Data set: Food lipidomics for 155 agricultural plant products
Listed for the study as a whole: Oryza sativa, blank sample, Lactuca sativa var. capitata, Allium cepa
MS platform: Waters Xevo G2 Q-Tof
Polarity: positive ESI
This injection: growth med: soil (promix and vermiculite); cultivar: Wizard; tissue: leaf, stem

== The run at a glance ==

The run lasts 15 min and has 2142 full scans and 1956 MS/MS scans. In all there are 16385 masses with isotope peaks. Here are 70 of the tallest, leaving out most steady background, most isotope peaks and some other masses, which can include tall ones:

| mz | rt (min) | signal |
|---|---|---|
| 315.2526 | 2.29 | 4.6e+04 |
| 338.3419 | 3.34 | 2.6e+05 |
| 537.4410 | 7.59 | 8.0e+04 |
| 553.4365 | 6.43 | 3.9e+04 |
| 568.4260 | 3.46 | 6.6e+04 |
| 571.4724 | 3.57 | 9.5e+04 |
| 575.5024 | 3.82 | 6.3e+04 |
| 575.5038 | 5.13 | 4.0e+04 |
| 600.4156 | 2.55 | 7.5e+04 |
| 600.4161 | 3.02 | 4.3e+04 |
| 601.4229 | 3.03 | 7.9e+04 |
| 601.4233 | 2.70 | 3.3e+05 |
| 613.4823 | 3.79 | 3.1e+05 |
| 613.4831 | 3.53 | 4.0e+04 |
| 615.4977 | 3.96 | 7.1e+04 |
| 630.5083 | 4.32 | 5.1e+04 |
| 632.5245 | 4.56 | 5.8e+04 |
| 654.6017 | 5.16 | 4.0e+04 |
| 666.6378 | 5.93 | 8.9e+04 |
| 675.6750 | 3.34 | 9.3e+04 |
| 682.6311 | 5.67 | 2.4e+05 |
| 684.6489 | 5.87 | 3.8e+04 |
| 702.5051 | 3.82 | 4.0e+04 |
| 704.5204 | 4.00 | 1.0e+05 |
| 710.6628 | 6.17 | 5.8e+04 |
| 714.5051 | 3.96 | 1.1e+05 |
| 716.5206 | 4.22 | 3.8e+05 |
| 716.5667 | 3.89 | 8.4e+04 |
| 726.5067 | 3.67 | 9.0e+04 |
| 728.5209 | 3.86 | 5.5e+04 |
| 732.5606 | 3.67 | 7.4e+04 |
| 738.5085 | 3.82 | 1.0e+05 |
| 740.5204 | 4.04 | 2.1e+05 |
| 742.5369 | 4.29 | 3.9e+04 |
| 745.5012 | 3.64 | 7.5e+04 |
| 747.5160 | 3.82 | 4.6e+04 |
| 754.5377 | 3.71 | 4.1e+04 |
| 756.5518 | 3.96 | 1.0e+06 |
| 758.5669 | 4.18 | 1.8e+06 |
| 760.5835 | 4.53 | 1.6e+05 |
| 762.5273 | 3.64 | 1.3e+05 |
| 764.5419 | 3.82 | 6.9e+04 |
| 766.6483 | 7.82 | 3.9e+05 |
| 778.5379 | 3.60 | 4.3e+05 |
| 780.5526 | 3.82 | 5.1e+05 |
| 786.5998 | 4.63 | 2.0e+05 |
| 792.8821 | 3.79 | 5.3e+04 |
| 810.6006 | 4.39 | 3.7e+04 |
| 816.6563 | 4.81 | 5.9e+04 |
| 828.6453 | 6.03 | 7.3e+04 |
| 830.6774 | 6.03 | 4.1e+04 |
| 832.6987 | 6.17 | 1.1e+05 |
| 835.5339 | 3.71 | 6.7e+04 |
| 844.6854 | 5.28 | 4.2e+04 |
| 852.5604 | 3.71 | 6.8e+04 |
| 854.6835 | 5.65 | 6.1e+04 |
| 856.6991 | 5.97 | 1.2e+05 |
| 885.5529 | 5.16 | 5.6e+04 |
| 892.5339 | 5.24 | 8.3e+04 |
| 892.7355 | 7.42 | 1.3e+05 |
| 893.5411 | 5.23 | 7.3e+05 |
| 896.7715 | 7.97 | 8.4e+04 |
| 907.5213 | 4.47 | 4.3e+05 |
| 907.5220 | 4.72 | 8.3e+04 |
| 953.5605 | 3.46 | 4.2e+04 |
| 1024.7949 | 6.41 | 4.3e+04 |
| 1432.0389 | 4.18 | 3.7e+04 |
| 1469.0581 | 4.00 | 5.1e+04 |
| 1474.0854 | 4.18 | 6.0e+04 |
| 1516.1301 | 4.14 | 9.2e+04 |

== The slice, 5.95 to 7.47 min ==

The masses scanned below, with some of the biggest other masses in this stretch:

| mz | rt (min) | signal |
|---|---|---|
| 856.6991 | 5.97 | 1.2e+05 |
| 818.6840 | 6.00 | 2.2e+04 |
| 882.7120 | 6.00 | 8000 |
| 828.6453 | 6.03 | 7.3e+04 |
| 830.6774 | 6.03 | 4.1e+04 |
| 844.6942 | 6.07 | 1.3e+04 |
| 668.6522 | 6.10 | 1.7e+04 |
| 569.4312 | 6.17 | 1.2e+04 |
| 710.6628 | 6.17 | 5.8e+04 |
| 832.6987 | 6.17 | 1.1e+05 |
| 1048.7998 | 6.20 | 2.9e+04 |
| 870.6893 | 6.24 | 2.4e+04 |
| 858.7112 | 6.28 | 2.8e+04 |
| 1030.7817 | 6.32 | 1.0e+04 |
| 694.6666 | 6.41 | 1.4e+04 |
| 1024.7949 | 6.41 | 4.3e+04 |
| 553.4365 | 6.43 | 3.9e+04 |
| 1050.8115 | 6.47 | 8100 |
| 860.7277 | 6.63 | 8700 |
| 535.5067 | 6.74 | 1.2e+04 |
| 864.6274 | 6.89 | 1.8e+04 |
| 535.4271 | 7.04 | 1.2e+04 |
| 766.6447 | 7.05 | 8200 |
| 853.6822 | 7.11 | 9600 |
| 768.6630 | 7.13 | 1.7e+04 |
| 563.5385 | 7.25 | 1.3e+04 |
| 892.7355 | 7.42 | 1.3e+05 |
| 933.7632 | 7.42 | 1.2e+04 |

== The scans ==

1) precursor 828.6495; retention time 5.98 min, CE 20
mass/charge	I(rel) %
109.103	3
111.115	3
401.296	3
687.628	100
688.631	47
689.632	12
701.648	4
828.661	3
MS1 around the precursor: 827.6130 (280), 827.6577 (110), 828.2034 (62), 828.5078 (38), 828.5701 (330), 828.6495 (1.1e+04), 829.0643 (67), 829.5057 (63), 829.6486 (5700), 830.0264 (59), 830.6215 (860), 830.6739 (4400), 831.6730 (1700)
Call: [M+H]+ of PE 42:2, C47H90NO8P (rule-based lipid annotation).

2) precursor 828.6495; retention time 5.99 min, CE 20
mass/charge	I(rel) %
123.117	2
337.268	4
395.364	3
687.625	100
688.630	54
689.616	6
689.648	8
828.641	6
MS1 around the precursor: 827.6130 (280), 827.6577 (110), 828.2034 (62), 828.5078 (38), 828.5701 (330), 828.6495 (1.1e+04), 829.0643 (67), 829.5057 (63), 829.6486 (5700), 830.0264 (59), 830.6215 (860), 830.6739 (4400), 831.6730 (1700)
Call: [M+H]+ of PE 42:2, C47H90NO8P (rule-based lipid annotation).

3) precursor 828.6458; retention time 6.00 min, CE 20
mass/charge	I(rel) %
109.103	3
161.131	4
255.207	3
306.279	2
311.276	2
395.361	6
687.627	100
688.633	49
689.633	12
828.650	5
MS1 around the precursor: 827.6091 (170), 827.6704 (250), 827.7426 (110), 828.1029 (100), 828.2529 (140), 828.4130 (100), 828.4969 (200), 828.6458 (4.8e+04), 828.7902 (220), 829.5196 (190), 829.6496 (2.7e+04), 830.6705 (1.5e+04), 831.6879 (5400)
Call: Fragments are those of a phosphatidylethanolamine. Mass fits PE 42:2, C47H90NO8P, as [M+H]+.

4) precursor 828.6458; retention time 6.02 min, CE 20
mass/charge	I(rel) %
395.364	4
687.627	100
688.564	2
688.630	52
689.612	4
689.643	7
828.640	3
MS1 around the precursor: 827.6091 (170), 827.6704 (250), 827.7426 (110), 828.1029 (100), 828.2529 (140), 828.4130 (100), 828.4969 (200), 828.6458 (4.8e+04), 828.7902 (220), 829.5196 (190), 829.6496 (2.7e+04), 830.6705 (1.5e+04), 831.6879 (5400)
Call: Fragments are those of a phosphatidylethanolamine. Mass fits PE 42:2, C47H90NO8P, as [M+H]+.

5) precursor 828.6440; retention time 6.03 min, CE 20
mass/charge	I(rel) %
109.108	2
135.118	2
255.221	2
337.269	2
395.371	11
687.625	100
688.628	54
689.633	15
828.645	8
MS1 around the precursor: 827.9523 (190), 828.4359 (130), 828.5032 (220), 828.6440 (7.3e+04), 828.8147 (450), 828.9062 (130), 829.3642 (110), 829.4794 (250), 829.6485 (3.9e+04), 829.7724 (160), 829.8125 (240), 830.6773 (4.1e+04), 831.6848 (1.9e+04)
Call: Level 3: PE 42:2 | C47H90NO8P | [M+H]+.

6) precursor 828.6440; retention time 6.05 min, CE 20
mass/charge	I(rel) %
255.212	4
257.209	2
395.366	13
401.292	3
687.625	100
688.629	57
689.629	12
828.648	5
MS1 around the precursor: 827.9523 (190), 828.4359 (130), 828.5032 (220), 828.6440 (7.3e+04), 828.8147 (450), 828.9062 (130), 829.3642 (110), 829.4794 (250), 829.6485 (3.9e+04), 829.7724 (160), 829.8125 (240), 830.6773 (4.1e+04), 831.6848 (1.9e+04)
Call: PE 42:2, C47H90NO8P, [M+H]+; phosphatidylethanolamine by its class-specific fragments.

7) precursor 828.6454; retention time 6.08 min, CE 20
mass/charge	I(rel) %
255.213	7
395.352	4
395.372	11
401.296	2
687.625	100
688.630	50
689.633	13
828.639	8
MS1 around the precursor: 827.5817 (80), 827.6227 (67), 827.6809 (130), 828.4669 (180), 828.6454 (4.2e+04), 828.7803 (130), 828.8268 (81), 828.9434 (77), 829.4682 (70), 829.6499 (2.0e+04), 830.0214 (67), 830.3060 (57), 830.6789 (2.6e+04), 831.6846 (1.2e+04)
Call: Level 3: PE 42:2 | C47H90NO8P | [M+H]+.

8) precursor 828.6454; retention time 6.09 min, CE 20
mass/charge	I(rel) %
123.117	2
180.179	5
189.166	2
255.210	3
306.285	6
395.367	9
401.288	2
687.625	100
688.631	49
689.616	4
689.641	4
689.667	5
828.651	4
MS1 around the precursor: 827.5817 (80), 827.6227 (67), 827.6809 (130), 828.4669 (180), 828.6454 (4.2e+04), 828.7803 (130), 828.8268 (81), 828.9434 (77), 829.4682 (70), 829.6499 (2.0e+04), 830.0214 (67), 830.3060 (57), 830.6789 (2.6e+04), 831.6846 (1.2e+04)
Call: Level 3: PE 42:2 | C47H90NO8P | [M+H]+.

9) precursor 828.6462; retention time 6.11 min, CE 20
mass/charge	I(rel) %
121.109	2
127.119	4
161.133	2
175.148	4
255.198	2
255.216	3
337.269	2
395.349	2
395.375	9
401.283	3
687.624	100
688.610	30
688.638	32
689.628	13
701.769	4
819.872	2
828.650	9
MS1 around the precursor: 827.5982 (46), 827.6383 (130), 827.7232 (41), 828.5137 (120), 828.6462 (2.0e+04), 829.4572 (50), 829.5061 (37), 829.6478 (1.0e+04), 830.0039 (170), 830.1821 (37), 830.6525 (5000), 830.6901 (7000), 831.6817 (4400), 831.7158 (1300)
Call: Lipid: PE 42:2 (C47H90NO8P, [M+H]+).

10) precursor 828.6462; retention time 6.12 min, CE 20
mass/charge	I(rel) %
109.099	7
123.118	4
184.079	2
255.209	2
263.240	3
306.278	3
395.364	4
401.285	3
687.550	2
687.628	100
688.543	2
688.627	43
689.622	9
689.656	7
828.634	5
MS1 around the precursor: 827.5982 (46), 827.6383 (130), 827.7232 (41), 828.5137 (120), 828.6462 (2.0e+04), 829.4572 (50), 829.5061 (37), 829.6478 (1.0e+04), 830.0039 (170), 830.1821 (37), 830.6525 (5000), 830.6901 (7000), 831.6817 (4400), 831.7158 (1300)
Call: PE 42:2, C47H90NO8P, [M+H]+; phosphatidylethanolamine by its class-specific fragments.

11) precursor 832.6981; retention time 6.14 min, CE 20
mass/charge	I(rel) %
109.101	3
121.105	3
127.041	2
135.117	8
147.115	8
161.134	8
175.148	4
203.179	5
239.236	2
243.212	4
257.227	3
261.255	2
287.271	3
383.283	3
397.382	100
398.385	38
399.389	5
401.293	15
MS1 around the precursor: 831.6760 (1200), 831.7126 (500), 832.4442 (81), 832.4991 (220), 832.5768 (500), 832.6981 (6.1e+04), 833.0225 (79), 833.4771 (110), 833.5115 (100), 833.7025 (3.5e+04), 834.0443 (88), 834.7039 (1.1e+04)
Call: C51H90O7, seen as [M+NH4]+. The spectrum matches Sitoindoside I, CCCCCCCCCCCCCCCC(=O)OCC1OC(OC2CCC3(C)C(=CCC4C3CCC3(C)C(C(C)CCC(CC)C(C)C)CCC43)C2)C(O)C(O)C1O (MSI level 2). Chain, branch and double-bond positions are not determined.

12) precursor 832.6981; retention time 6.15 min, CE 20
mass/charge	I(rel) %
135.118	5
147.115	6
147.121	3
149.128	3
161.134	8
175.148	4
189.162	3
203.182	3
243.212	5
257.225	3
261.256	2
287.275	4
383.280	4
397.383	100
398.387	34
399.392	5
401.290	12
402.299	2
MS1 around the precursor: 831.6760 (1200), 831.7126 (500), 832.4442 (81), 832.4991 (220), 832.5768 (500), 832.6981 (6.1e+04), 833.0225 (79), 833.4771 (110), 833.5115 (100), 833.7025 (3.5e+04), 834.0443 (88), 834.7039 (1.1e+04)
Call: Neutral formula C51H90O7 ([M+NH4]+); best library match Sitoindoside I, SMILES CCCCCCCCCCCCCCCC(=O)OCC1OC(OC2CCC3(C)C(=CCC4C3CCC3(C)C(C(C)CCC(CC)C(C)C)CCC43)C2)C(O)C(O)C1O. Chain, branch and double-bond positions are not determined.

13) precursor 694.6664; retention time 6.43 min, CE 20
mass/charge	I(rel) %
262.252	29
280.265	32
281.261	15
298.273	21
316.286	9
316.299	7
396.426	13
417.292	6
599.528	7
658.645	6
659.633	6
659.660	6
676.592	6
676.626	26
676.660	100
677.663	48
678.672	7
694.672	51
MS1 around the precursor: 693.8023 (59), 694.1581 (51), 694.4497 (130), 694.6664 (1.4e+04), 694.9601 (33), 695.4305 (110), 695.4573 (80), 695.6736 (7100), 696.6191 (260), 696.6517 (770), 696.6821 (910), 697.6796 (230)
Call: Likely formula C44H87NO4 ([M+H]+, ion C44H88NO4+).

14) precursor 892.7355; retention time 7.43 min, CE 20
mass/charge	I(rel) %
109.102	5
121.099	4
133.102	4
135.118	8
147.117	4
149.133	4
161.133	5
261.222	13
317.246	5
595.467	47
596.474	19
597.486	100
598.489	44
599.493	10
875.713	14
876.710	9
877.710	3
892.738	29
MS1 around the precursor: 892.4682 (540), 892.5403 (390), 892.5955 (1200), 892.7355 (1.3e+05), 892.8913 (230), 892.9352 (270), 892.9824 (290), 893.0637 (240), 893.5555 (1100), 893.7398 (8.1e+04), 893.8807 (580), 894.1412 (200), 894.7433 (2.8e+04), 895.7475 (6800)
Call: Ion formula C57H98NO6+; adduct and structure open.

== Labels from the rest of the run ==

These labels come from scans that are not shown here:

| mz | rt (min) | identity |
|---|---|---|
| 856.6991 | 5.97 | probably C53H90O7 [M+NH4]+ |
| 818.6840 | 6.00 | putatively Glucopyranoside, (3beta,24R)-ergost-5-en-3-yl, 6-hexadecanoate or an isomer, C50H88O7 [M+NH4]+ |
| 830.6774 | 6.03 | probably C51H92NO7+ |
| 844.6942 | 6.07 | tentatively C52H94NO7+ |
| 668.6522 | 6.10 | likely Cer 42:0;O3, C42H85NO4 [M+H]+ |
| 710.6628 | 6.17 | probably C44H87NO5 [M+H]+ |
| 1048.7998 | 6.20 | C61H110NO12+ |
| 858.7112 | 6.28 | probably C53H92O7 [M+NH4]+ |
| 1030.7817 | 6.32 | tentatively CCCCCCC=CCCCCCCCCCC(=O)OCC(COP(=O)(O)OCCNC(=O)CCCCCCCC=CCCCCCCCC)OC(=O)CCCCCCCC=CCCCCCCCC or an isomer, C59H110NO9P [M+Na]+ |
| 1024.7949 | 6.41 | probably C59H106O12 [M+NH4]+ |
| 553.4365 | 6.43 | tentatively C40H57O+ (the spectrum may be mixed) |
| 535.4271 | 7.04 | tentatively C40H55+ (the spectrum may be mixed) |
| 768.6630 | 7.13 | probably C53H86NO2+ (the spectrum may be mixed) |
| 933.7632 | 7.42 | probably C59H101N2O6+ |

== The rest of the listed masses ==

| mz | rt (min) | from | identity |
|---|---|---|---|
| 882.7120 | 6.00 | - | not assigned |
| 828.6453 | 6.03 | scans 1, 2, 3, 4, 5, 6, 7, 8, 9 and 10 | PE 42:2, C47H90NO8P [M+H]+ |
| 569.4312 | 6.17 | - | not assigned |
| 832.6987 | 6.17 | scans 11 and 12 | putatively Sitoindoside I or an isomer, C51H90O7 [M+NH4]+ |
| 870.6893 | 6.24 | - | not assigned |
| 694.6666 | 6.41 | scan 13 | probably C44H87NO4 [M+H]+ |
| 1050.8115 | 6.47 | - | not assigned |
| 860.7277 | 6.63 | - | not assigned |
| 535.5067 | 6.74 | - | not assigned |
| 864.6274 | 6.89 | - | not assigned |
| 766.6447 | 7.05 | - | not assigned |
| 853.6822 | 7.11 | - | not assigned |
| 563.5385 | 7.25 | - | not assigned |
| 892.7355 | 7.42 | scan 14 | C57H98NO6+ |